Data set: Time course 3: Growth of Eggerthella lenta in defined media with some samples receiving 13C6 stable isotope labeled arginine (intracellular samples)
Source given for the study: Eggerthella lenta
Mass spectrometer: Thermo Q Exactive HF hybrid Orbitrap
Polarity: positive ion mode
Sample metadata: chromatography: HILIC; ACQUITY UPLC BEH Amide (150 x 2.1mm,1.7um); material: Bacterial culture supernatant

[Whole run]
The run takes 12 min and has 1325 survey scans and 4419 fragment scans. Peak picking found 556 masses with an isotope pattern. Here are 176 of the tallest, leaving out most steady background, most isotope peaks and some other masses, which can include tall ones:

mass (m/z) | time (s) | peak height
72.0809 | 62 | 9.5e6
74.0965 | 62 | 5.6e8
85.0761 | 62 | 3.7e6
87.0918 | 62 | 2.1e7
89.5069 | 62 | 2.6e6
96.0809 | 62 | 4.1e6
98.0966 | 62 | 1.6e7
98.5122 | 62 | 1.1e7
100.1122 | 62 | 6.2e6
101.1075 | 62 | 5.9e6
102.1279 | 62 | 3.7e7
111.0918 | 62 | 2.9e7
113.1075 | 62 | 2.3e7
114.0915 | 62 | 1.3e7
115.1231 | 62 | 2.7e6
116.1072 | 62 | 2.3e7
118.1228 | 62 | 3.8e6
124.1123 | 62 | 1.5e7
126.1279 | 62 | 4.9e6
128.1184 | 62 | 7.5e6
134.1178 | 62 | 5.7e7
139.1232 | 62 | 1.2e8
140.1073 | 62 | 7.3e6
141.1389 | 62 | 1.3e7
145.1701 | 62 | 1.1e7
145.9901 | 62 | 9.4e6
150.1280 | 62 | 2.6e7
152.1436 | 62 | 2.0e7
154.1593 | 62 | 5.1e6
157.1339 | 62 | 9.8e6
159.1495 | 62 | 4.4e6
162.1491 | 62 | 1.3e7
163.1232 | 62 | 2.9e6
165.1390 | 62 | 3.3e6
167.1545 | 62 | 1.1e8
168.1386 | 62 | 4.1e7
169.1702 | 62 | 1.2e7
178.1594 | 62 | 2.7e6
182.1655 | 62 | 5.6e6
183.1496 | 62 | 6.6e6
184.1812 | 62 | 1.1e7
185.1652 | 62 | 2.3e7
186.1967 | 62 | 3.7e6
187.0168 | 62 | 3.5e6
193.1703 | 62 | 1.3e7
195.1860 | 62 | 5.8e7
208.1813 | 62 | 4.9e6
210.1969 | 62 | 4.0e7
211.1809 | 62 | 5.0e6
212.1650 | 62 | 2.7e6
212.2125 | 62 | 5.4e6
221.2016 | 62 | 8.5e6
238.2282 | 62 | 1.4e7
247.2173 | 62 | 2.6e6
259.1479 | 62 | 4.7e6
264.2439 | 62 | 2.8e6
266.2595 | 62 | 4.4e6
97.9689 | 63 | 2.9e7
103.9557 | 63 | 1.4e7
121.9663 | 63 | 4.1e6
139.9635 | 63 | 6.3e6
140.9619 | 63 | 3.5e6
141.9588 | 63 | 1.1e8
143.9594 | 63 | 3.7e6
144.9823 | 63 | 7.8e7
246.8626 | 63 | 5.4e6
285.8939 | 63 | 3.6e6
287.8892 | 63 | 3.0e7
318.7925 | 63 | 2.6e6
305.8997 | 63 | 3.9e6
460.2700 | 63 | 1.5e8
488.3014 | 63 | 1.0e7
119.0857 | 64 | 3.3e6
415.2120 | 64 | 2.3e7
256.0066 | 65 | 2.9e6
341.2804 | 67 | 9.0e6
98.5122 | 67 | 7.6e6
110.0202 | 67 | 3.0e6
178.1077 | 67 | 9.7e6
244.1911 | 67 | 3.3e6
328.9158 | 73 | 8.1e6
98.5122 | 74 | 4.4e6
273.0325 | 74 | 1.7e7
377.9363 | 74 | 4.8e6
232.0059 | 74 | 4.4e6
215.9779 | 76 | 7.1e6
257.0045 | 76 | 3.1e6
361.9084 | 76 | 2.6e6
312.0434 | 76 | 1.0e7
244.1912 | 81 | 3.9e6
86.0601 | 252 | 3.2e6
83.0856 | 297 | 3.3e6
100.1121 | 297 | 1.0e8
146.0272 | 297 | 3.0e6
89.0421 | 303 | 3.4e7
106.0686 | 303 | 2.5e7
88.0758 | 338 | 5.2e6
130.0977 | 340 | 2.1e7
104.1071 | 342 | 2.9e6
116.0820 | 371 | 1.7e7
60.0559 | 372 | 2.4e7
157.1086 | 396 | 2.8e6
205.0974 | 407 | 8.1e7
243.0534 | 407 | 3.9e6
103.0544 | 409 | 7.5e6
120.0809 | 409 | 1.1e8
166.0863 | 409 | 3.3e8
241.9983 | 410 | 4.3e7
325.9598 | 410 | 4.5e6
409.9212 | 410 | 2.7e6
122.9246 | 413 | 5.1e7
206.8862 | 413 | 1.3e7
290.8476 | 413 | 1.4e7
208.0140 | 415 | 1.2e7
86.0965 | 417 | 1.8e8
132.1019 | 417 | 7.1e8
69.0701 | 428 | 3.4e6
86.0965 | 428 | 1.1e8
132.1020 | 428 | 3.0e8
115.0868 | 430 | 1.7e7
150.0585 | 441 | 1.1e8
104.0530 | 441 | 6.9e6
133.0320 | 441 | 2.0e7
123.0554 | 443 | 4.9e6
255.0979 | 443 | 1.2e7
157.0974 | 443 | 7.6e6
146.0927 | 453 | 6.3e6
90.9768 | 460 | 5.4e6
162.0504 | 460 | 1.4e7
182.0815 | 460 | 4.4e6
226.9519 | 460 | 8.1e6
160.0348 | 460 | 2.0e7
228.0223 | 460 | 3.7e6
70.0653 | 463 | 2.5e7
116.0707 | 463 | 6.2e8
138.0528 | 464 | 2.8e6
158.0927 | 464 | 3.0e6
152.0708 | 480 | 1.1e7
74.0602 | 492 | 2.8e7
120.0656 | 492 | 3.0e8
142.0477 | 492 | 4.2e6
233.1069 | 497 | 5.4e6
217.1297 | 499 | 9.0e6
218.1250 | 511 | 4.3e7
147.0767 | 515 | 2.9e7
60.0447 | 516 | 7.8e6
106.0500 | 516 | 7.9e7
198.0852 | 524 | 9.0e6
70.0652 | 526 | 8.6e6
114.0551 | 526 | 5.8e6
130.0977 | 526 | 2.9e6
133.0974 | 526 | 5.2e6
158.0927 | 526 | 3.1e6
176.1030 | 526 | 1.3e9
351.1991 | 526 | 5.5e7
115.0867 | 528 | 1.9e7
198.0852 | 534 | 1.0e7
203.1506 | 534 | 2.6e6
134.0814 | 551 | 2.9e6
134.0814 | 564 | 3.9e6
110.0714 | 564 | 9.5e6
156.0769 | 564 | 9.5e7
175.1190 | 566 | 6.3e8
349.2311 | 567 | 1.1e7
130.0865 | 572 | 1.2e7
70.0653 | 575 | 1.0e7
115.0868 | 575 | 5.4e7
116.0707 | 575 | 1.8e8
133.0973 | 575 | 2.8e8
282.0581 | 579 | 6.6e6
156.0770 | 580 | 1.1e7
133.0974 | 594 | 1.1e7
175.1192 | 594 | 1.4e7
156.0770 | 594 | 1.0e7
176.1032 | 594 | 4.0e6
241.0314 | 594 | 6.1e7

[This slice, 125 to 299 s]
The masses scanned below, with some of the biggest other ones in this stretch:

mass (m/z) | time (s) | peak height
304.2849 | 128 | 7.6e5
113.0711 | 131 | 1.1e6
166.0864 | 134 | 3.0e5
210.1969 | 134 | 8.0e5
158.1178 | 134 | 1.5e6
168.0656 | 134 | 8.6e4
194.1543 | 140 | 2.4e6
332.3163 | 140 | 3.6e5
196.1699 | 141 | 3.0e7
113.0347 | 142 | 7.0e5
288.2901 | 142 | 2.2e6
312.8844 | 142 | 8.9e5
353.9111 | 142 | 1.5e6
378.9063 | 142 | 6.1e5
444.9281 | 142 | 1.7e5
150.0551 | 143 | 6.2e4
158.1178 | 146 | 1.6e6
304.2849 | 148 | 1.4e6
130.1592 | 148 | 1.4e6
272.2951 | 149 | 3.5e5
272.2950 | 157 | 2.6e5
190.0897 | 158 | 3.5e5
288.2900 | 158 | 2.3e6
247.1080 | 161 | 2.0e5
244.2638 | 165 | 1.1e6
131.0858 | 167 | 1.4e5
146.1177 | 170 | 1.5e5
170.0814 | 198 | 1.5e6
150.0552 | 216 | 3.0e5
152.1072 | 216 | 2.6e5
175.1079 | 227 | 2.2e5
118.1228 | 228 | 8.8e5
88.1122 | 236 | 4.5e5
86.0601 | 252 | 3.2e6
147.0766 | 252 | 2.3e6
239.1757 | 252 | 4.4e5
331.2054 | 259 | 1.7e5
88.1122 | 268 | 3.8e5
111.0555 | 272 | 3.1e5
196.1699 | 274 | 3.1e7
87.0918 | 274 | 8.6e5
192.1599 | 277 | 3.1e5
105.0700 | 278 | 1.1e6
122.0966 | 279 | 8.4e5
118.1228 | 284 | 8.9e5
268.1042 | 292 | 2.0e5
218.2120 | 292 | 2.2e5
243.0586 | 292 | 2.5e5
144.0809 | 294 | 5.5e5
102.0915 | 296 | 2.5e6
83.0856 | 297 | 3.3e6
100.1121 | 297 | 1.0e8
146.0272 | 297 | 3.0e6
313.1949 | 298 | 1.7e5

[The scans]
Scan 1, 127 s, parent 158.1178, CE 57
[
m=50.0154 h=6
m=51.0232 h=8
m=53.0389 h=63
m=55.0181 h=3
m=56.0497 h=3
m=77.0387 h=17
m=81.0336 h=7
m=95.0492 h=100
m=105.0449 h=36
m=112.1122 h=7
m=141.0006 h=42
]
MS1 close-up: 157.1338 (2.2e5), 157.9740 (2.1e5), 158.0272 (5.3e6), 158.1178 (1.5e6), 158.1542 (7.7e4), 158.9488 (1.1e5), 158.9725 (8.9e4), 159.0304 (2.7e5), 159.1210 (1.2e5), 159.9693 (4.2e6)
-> The ion is C8H16NO2+. Confidence 0.98.
Assigned peaks:
- 112.1122 C7H14N+ (CH2O2 lost)
- 95.0492 C6H7O+
- 81.0336 C5H5O+
- 77.0387 C6H5+
- 53.0389 C4H5+
- 51.0232 C4H3+

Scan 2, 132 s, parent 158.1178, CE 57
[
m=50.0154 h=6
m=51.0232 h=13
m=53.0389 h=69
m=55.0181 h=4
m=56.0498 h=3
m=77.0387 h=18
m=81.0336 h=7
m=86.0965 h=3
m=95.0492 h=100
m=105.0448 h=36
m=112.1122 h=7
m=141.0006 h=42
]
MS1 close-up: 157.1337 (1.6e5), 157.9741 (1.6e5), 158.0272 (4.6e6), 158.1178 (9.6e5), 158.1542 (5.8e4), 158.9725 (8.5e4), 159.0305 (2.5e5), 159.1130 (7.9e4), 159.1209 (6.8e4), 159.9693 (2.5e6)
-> The ion is C8H16NO2+. Confidence 0.98.
Assigned peaks:
- 112.1122 C7H14N+ (CH2O2 lost)
- 95.0492 C6H7O+
- 81.0336 C5H5O+
- 77.0387 C6H5+
- 53.0389 C4H5+
- 51.0232 C4H3+

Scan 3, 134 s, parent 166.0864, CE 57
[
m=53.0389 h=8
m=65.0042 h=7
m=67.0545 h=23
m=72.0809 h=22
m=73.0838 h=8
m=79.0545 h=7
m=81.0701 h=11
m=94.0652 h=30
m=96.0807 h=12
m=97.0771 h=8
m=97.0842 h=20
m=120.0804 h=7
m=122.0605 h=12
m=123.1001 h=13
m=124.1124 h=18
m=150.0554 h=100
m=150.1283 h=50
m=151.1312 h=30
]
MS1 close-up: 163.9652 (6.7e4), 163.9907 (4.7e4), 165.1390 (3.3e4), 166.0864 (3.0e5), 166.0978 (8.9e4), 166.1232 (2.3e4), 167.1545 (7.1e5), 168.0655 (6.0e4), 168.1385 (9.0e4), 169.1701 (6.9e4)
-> Ion C9H12NO2+, likely [M+H]+ of C9H11NO2; structure open. Confidence 0.79.
Assigned peaks:
- 150.0554 C8H8NO2+ (CH4 lost)
- 122.0605 C7H8NO+ (C2H4O lost)
- 120.0804 C8H10N+ (CH2O2 lost)
- 96.0807 C6H10N+ (C3H2O2 lost)
- 94.0652 C6H8N+ (C3H4O2 lost)
- 81.0701 C6H9+ (C3H3NO2 lost)
- 79.0545 C6H7+ (C3H5NO2 lost)
- 67.0545 C5H7+ (C4H5NO2 lost)
- 53.0389 C4H5+
Chance of each structure for C9H11NO2 [M+H]+:
- 22% 4-(Dimethylamino)benzoic acid, CN(C)c1ccc(C(=O)O)cc1
- 78% something else

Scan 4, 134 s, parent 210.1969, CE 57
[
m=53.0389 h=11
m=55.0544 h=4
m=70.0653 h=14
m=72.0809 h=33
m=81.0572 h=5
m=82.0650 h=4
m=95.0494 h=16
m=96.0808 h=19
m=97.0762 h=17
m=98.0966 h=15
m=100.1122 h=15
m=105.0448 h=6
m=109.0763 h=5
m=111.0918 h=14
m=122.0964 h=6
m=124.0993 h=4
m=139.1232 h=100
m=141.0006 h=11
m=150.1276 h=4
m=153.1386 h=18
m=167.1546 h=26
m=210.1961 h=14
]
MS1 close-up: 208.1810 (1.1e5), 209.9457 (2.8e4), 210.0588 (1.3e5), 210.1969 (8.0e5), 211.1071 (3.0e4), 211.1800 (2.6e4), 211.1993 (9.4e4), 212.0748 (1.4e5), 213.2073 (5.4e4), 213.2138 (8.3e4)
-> The ion is C12H24N3+. Confidence 0.98.
Assigned peaks:
- 210.1961 precursor
- 167.1546 C10H19N2+ (C2H5N lost)
- 153.1386 C9H17N2+ (C3H7N lost)
- 139.1232 C8H15N2+ (C4H9N lost)
- 122.0964 C8H12N+ (C4H12N2 lost)
- 111.0918 C6H11N2+ (C6H13N lost)
- 109.0763 C6H9N2+
- 100.1122 C6H14N+
- 98.0966 C6H12N+
- 97.0762 C5H9N2+
- 96.0808 C6H10N+
- 72.0809 C4H10N+
- 70.0653 C4H8N+
- 53.0389 C4H5+

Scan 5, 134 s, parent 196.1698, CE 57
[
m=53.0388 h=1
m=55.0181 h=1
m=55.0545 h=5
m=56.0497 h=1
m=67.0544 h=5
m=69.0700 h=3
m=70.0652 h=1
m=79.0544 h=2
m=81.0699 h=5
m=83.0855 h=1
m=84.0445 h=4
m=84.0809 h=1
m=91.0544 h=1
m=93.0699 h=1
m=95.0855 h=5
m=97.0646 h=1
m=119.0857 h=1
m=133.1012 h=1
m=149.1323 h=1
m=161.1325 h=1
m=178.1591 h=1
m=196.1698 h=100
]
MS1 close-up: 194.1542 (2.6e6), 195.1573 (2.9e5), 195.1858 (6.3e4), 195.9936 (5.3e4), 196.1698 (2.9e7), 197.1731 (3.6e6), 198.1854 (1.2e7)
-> Ion C12H22NO+, likely [M+H]+ of C12H21NO; structure open. Confidence 0.75.
Assigned peaks:
- 196.1698 precursor
- 178.1591 C12H20N+ (H2O lost)
- 161.1325 C12H17+ (H2O + NH3 lost)
- 149.1323 C11H17+ (CH5NO lost)
- 133.1012 C10H13+
- 119.0857 C9H11+
- 97.0646 C6H9O+ (C6H13N lost)
- 95.0855 C7H11+
- 93.0699 C7H9+
- 91.0544 C7H7+
- 84.0809 C5H10N+
- 84.0445 C4H6NO+
- 83.0855 C6H11+
- 81.0699 C6H9+
- 79.0544 C6H7+
- 70.0652 C4H8N+
- 69.0700 C5H9+
- 67.0544 C5H7+
- 56.0497 C3H6N+
- 55.0545 C4H7+
- 55.0181 C3H3O+
- 53.0388 C4H5+
Chance of each structure for C12H21NO [M+H]+:
- 16% 5-[(E)-oct-1-enyl]pyrrolidin-2-one, CCCCCCC=CC1CCC(=O)N1
- 84% something else

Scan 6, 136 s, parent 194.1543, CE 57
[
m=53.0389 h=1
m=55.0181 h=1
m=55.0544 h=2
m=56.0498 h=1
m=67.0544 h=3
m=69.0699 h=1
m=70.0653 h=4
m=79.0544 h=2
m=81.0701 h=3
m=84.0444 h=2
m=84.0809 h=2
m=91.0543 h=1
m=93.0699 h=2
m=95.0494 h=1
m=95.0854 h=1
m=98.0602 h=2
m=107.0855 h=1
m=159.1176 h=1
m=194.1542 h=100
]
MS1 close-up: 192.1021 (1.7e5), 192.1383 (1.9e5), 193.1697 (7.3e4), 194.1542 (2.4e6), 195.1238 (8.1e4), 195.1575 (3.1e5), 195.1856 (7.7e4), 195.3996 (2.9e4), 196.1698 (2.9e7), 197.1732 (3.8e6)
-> Ion C12H20NO+, likely [M+H]+ of C12H19NO; structure open. Confidence 0.86.
Assigned peaks:
- 194.1542 precursor
- 159.1176 C12H15+ (H2O + NH3 lost)
- 107.0855 C8H11+ (C4H9NO lost)
- 98.0602 C5H8NO+ (C7H12 lost)
- 95.0854 C7H11+ (C5H9NO lost)
- 95.0494 C6H7O+ (C6H13N lost)
- 93.0699 C7H9+
- 91.0543 C7H7+
- 84.0809 C5H10N+
- 84.0444 C4H6NO+
- 81.0701 C6H9+
- 79.0544 C6H7+
- 70.0653 C4H8N+
- 69.0699 C5H9+
- 67.0544 C5H7+
- 56.0498 C3H6N+
- 55.0544 C4H7+
- 55.0181 C3H3O+
- 53.0389 C4H5+
Chance of each structure for C12H19NO [M+H]+:
- 15% 1-azatricyclo[7.3.1.05,13]tridecan-2-one, O=C1CCC2CCCC3CCCN1C32
- 6% 4-methyl-9-azatricyclo[7.3.0.03,5]dodecan-8-one, CC1C2CCC(=O)N3CCCC3CC12
- 5% C=CCC1CCCC(=O)N2CCCC12
- 74% something else

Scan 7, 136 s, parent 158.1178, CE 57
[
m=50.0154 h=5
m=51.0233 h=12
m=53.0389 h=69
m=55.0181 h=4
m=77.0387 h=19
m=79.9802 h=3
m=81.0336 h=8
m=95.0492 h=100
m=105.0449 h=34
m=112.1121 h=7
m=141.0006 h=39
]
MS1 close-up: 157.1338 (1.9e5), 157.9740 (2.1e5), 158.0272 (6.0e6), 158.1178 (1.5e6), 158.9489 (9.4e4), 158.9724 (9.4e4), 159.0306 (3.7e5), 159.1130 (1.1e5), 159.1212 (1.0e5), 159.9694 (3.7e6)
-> The ion is C8H16NO2+. Confidence 0.98.
Assigned peaks:
- 112.1121 C7H14N+ (CH2O2 lost)
- 95.0492 C6H7O+
- 81.0336 C5H5O+
- 77.0387 C6H5+
- 55.0181 C3H3O+
- 53.0389 C4H5+
- 51.0233 C4H3+

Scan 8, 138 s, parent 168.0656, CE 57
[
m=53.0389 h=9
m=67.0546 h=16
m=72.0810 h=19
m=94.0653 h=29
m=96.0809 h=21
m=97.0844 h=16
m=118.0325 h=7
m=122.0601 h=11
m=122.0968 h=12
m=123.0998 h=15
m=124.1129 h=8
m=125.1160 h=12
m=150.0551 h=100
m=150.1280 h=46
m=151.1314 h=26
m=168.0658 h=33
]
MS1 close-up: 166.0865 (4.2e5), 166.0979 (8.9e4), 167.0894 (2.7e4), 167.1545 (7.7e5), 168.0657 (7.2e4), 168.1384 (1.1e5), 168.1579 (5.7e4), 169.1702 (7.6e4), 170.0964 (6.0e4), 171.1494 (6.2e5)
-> Ion C8H10NO3+, likely [M+H]+ of C8H9NO3; structure open. Confidence 0.91.
Assigned peaks:
- 168.0658 precursor
- 150.0551 C8H8NO2+ (H2O lost)
- 122.0601 C7H8NO+ (CH2O2 lost)
- 96.0809 C6H10N+ (C2O3 lost)
- 94.0653 C6H8N+ (C2H2O3 lost)
- 67.0546 C5H7+
- 53.0389 C4H5+
Chance of each structure for C8H9NO3 [M+H]+:
- 26% Pyridoxal, Cc1ncc(CO)c(C=O)c1O
- 74% something else

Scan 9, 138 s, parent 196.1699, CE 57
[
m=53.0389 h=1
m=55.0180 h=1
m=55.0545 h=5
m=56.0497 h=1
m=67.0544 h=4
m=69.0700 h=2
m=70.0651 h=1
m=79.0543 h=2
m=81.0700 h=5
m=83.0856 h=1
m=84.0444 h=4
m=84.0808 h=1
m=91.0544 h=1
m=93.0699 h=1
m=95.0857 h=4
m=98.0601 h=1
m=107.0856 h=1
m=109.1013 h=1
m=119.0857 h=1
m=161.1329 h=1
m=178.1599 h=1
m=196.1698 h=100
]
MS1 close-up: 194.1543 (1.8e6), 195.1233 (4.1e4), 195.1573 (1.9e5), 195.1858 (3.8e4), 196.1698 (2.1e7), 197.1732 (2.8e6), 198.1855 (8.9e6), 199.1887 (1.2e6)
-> Ion C12H22NO+, likely [M+H]+ of C12H21NO; structure open. Confidence 0.75.
Assigned peaks:
- 196.1698 precursor
- 178.1599 C12H20N+ (H2O lost)
- 161.1329 C12H17+ (H2O + NH3 lost)
- 119.0857 C9H11+
- 109.1013 C8H13+ (C4H9NO lost)
- 107.0856 C8H11+ (C4H11NO lost)
- 98.0601 C5H8NO+ (C7H14 lost)
- 95.0857 C7H11+
- 93.0699 C7H9+
- 91.0544 C7H7+
- 84.0808 C5H10N+
- 84.0444 C4H6NO+
- 83.0856 C6H11+
- 81.0700 C6H9+
- 79.0543 C6H7+
- 70.0651 C4H8N+
- 69.0700 C5H9+
- 67.0544 C5H7+
- 56.0497 C3H6N+
- 55.0545 C4H7+
- 55.0180 C3H3O+
- 53.0389 C4H5+
Chance of each structure for C12H21NO [M+H]+:
- 16% 5-[(E)-oct-1-enyl]pyrrolidin-2-one, CCCCCCC=CC1CCC(=O)N1
- 84% something else

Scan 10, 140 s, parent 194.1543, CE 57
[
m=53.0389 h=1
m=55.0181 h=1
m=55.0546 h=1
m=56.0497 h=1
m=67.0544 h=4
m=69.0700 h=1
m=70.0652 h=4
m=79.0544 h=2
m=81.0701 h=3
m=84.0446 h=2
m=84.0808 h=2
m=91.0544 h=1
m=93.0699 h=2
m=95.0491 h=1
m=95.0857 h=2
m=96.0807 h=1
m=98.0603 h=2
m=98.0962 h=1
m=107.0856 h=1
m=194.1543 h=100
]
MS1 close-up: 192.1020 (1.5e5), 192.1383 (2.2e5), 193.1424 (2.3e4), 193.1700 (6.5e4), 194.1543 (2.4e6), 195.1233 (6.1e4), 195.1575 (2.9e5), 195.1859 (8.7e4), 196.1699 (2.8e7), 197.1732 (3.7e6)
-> Ion C12H20NO+, likely [M+H]+ of C12H19NO; structure open. Confidence 0.86.
Assigned peaks:
- 194.1543 precursor
- 107.0856 C8H11+ (C4H9NO lost)
- 98.0962 C6H12N+ (C6H8O lost)
- 98.0603 C5H8NO+ (C7H12 lost)
- 96.0807 C6H10N+ (C6H10O lost)
- 95.0857 C7H11+ (C5H9NO lost)
- 95.0491 C6H7O+ (C6H13N lost)
- 93.0699 C7H9+
- 91.0544 C7H7+
- 84.0808 C5H10N+
- 84.0446 C4H6NO+
- 81.0701 C6H9+
- 79.0544 C6H7+
- 70.0652 C4H8N+
- 69.0700 C5H9+
- 67.0544 C5H7+
- 56.0497 C3H6N+
- 55.0546 C4H7+
- 55.0181 C3H3O+
- 53.0389 C4H5+
Chance of each structure for C12H19NO [M+H]+:
- 15% 1-azatricyclo[7.3.1.05,13]tridecan-2-one, O=C1CCC2CCCC3CCCN1C32
- 6% 4-methyl-9-azatricyclo[7.3.0.03,5]dodecan-8-one, CC1C2CCC(=O)N3CCCC3CC12
- 5% C=CCC1CCCC(=O)N2CCCC12
- 74% something else

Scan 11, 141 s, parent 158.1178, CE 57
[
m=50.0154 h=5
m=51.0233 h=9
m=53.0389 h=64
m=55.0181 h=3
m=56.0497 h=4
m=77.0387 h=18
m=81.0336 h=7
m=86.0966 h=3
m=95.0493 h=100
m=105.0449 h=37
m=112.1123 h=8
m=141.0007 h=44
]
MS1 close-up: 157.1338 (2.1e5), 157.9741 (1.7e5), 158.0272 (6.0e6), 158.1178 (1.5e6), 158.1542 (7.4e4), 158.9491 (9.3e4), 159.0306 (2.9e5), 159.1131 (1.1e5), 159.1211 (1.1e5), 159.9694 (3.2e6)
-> The ion is C8H16NO2+. Confidence 0.98.
Assigned peaks:
- 112.1123 C7H14N+ (CH2O2 lost)
- 95.0493 C6H7O+
- 81.0336 C5H5O+
- 77.0387 C6H5+
- 53.0389 C4H5+
- 51.0233 C4H3+

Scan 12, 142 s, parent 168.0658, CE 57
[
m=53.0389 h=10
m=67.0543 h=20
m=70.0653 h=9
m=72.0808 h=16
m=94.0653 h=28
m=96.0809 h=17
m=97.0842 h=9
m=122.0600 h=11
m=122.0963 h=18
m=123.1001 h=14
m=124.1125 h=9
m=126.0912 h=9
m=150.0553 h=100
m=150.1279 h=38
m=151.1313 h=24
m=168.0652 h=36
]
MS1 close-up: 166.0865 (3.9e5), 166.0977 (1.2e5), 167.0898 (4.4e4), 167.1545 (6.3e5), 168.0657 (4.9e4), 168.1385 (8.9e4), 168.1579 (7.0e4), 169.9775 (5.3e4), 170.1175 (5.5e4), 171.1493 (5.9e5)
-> Ion C8H10NO3+, likely [M+H]+ of C8H9NO3; structure open. Confidence 0.90.
Assigned peaks:
- 168.0652 precursor
- 150.0553 C8H8NO2+ (H2O lost)
- 122.0600 C7H8NO+ (CH2O2 lost)
- 96.0809 C6H10N+ (C2O3 lost)
- 94.0653 C6H8N+ (C2H2O3 lost)
- 70.0653 C4H8N+ (C4H2O3 lost)
- 67.0543 C5H7+
- 53.0389 C4H5+
Chance of each structure for C8H9NO3 [M+H]+:
- 26% Pyridoxal, Cc1ncc(CO)c(C=O)c1O
- 74% something else

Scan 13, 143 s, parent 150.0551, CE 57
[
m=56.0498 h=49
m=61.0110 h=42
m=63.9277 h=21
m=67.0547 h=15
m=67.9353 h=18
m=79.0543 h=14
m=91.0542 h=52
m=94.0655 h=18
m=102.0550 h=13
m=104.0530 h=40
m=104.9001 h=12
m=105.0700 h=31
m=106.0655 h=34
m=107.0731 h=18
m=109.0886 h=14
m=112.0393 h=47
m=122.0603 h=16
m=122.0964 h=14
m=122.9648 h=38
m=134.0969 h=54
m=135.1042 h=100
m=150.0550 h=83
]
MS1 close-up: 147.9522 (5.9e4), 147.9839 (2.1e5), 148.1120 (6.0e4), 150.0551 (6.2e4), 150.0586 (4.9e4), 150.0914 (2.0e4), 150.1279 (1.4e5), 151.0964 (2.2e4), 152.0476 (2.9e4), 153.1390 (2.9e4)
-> Ion formula probably C8H8NO2+. The spectrum may be mixed.

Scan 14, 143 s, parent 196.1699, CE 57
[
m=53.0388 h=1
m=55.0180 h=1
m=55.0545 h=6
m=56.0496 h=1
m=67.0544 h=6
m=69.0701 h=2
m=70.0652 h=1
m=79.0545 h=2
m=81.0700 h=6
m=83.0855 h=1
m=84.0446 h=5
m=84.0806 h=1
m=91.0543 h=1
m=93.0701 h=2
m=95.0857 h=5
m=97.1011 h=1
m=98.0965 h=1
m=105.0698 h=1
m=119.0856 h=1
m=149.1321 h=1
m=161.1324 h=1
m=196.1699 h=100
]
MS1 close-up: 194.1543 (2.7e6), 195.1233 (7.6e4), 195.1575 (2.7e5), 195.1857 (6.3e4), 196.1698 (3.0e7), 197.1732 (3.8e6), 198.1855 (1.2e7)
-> The ion is C12H22NO+. Confidence 1.00.
Assigned peaks:
- 196.1699 precursor
- 161.1324 C12H17+ (H2O + NH3 lost)
- 149.1321 C11H17+ (CH5NO lost)
- 119.0856 C9H11+
- 105.0698 C8H9+
- 98.0965 C6H12N+ (C6H10O lost)
- 97.1011 C7H13+ (C5H9NO lost)
- 95.0857 C7H11+
- 93.0701 C7H9+
- 91.0543 C7H7+
- 84.0806 C5H10N+
- 84.0446 C4H6NO+
- 83.0855 C6H11+
- 81.0700 C6H9+
- 79.0545 C6H7+
- 70.0652 C4H8N+
- 69.0701 C5H9+
- 67.0544 C5H7+
- 56.0496 C3H6N+
- 55.0545 C4H7+
- 55.0180 C3H3O+
- 53.0388 C4H5+

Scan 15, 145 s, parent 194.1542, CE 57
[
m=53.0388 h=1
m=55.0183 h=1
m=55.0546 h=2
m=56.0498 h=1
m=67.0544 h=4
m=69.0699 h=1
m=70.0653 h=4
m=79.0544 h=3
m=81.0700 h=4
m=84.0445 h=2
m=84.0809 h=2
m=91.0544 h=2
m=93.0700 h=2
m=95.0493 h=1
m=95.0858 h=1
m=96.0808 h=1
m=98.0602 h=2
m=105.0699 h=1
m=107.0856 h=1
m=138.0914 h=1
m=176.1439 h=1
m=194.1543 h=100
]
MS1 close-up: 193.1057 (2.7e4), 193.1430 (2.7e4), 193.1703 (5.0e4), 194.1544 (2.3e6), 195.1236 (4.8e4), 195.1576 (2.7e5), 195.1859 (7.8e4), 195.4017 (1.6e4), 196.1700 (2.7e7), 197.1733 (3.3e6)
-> Ion C12H20NO+, likely [M+H]+ of C12H19NO; structure open. Confidence 0.86.
Assigned peaks:
- 194.1543 precursor
- 176.1439 C12H18N+ (H2O lost)
- 138.0914 C8H12NO+ (C4H8 lost)
- 107.0856 C8H11+ (C4H9NO lost)
- 105.0699 C8H9+ (C4H11NO lost)
- 98.0602 C5H8NO+ (C7H12 lost)
- 96.0808 C6H10N+ (C6H10O lost)
- 95.0858 C7H11+ (C5H9NO lost)
- 95.0493 C6H7O+ (C6H13N lost)
- 93.0700 C7H9+
- 91.0544 C7H7+
- 84.0809 C5H10N+
- 84.0445 C4H6NO+
- 81.0700 C6H9+
- 79.0544 C6H7+
- 70.0653 C4H8N+
- 69.0699 C5H9+
- 67.0544 C5H7+
- 56.0498 C3H6N+
- 55.0546 C4H7+
- 55.0183 C3H3O+
- 53.0388 C4H5+
Chance of each structure for C12H19NO [M+H]+:
- 15% 1-azatricyclo[7.3.1.05,13]tridecan-2-one, O=C1CCC2CCCC3CCCN1C32
- 6% 4-methyl-9-azatricyclo[7.3.0.03,5]dodecan-8-one, CC1C2CCC(=O)N3CCCC3CC12
- 5% C=CCC1CCCC(=O)N2CCCC12
- 74% something else

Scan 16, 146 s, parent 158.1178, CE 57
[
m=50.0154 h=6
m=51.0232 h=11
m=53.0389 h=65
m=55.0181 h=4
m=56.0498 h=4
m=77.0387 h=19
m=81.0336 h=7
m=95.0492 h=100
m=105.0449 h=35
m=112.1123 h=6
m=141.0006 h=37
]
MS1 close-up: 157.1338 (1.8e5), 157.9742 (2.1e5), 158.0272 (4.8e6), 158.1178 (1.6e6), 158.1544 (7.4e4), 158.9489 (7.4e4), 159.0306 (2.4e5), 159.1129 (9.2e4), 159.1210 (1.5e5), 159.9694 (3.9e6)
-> The ion is C8H16NO2+. Confidence 0.98.
Assigned peaks:
- 112.1123 C7H14N+ (CH2O2 lost)
- 95.0492 C6H7O+
- 81.0336 C5H5O+
- 77.0387 C6H5+
- 55.0181 C3H3O+
- 53.0389 C4H5+
- 51.0232 C4H3+

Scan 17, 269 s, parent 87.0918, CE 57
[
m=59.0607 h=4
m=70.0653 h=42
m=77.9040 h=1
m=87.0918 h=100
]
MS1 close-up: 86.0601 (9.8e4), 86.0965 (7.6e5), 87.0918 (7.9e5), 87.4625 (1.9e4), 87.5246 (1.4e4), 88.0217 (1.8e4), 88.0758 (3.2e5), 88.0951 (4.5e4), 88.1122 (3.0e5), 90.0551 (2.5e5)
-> The ion is C4H11N2+. Confidence 1.00.
Assigned peaks:
- 87.0918 precursor
- 70.0653 C4H8N+ (NH3 lost)
- 59.0607 C2H7N2+ (C2H4 lost)
Chance of each structure for C4H10N2 [M+H]+:
- 11% 3-iminobutan-2-amine, CC(=N)C(C)N
- 6% 2-methylcyclopropane-1,1-diamine, CC1CC1(N)N
- 83% something else

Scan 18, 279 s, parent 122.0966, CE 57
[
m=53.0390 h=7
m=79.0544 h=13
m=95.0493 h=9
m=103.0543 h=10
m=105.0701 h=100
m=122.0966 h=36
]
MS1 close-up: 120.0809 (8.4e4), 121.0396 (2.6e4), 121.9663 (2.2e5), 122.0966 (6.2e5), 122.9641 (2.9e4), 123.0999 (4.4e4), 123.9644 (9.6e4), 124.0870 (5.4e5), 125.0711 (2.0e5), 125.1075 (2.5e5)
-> The ion is C8H12N+. Confidence 1.00. Likely class: Benzene and substituted derivatives.
Assigned peaks:
- 122.0966 precursor
- 105.0701 C8H9+ (NH3 lost)
- 79.0544 C6H7+ (C2H5N lost)
- 53.0390 C4H5+ (C4H7N lost)

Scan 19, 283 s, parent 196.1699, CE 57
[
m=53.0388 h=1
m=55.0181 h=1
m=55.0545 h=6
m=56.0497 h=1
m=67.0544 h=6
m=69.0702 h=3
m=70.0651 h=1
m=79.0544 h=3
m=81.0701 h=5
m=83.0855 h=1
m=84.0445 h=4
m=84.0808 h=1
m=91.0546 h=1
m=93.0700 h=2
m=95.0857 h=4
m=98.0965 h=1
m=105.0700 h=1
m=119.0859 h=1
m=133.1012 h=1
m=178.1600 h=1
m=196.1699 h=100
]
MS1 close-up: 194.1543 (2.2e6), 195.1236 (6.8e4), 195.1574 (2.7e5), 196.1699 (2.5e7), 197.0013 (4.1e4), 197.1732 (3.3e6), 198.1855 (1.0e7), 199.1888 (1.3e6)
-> The ion is C12H22NO+. Confidence 1.00.
Assigned peaks:
- 196.1699 precursor
- 178.1600 C12H20N+ (H2O lost)
- 133.1012 C10H13+
- 119.0859 C9H11+
- 105.0700 C8H9+
- 98.0965 C6H12N+ (C6H10O lost)
- 95.0857 C7H11+
- 93.0700 C7H9+
- 91.0546 C7H7+
- 84.0808 C5H10N+
- 84.0445 C4H6NO+
- 83.0855 C6H11+
- 81.0701 C6H9+
- 79.0544 C6H7+
- 70.0651 C4H8N+
- 69.0702 C5H9+
- 67.0544 C5H7+
- 56.0497 C3H6N+
- 55.0545 C4H7+
- 55.0181 C3H3O+
- 53.0388 C4H5+

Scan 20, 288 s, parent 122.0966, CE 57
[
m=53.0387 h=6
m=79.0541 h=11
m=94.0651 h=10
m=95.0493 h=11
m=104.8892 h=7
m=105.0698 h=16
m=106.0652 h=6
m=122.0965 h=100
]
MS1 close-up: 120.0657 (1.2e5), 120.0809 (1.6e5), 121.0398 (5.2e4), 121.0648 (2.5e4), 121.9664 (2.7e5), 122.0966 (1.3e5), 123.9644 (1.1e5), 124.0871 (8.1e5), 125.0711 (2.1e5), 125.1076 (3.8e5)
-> Ion C8H12N+, likely [M+H]+ of C8H11N; structure open. Confidence 0.99.
Assigned peaks:
- 122.0965 precursor
- 106.0652 C7H8N+ (CH4 lost)
- 105.0698 C8H9+ (NH3 lost)
- 94.0651 C6H8N+ (C2H4 lost)
- 79.0541 C6H7+ (C2H5N lost)
- 53.0387 C4H5+ (C4H7N lost)
Chance of each structure for C8H11N [M+H]+:
- 15% Phenethylamine, NCCc1ccccc1
- 4% 2,5-Xylidine, Cc1ccc(C)c(N)c1
- 81% something else

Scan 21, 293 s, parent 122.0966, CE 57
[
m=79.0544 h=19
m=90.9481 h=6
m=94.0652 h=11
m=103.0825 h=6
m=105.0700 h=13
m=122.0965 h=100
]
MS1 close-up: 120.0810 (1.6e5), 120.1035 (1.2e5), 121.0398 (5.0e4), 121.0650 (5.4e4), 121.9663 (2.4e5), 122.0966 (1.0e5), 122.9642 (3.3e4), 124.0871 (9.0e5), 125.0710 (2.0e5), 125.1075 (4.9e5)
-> Ion C8H12N+, likely [M+H]+ of C8H11N; structure open. Confidence 0.95.
Assigned peaks:
- 122.0965 precursor
- 105.0700 C8H9+ (NH3 lost)
- 94.0652 C6H8N+ (C2H4 lost)
- 79.0544 C6H7+ (C2H5N lost)
Chance of each structure for C8H11N [M+H]+:
- 27% Phenethylamine, NCCc1ccccc1
- 5% 2-Ethylaniline, CCc1ccccc1N
- 4% 4-ethylaniline, CCc1ccc(N)cc1
- 64% something else

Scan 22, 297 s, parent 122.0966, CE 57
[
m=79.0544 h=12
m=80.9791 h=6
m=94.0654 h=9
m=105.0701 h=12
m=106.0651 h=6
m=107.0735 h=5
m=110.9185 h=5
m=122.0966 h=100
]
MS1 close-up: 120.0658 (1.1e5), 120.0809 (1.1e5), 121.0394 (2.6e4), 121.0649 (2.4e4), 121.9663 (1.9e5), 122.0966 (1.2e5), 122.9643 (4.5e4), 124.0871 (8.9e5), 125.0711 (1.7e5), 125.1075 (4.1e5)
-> Ion C8H12N+, likely [M+H]+ of C8H11N; structure open. Confidence 0.99. Likely class: Benzene and substituted derivatives.
Assigned peaks:
- 122.0966 precursor
- 107.0735 C7H9N+•
- 106.0651 C7H8N+ (CH4 lost)
- 105.0701 C8H9+ (NH3 lost)
- 94.0654 C6H8N+ (C2H4 lost)
- 79.0544 C6H7+ (C2H5N lost)
Chance of each structure for C8H11N [M+H]+:
- 40% 2,5-Xylidine, Cc1ccc(C)c(N)c1
- 6% 3,5-Xylidine, Cc1cc(C)cc(N)c1
- 6% 2,6-Xylidine, Cc1cccc(C)c1N
- 48% something else

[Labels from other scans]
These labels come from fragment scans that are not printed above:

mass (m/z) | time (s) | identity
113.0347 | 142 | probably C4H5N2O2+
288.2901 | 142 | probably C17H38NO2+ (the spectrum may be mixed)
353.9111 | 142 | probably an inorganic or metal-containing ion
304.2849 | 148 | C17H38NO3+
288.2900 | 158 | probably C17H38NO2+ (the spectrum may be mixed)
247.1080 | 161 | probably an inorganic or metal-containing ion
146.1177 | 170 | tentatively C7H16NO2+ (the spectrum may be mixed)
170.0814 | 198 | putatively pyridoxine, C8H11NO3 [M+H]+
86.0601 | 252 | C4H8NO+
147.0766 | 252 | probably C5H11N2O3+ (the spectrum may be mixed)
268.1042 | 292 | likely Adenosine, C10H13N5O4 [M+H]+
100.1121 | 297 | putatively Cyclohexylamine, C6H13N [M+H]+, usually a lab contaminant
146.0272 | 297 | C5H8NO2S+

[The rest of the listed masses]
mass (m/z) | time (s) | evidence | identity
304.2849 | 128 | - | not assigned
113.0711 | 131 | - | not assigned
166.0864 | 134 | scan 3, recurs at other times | probably C9H11NO2 [M+H]+ (perhaps background, or a peak's tail)
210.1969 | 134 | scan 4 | C12H24N3+
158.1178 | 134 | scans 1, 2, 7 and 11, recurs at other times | C8H16NO2+ (perhaps background, or a peak's tail)
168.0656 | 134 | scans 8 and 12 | probably C8H9NO3 [M+H]+
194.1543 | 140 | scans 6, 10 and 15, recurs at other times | probably C12H19NO [M+H]+ (perhaps background, or a peak's tail)
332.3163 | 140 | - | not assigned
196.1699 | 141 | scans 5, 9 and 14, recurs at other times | probably C12H21NO [M+H]+ (perhaps background, or a peak's tail)
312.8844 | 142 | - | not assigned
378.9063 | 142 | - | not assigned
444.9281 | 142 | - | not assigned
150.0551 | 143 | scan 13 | tentatively C8H8NO2+ (the spectrum may be mixed)
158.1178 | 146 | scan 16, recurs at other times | C8H16NO2+ (perhaps background, or a peak's tail)
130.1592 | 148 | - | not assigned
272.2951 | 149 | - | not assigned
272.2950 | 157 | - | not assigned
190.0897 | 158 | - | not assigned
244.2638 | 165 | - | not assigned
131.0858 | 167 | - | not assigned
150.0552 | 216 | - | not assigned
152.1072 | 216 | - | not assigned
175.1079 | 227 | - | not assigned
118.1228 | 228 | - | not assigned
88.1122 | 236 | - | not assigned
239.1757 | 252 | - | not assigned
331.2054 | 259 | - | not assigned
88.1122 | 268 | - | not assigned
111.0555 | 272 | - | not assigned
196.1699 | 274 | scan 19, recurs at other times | C12H22NO+ (perhaps background, or a peak's tail)
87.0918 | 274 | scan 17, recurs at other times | C4H11N2+ (perhaps background, or a peak's tail)
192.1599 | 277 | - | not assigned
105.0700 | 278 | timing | probably [M+H-NH3]+ of the molecule that gives 122.0966 (C8H11N)
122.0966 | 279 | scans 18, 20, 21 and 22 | probably C8H11N [M+H]+
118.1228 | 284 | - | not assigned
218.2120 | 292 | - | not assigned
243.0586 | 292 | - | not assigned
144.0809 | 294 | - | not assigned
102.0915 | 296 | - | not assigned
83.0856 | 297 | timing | probably [M+H-NH3]+ of the molecule that gives 100.1121 (putatively Cyclohexylamine), usually a lab contaminant
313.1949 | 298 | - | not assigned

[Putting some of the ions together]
- At 279 s, 2 masses probably come from one molecule, C8H11N: 122.0966 [M+H]+ and 105.0700 [M+H-NH3]+.
- At 297 s, 2 masses probably come from one molecule, putatively Cyclohexylamine (C6H13N), usually a lab contaminant: 100.1121 [M+H]+ and 83.0856 [M+H-NH3]+.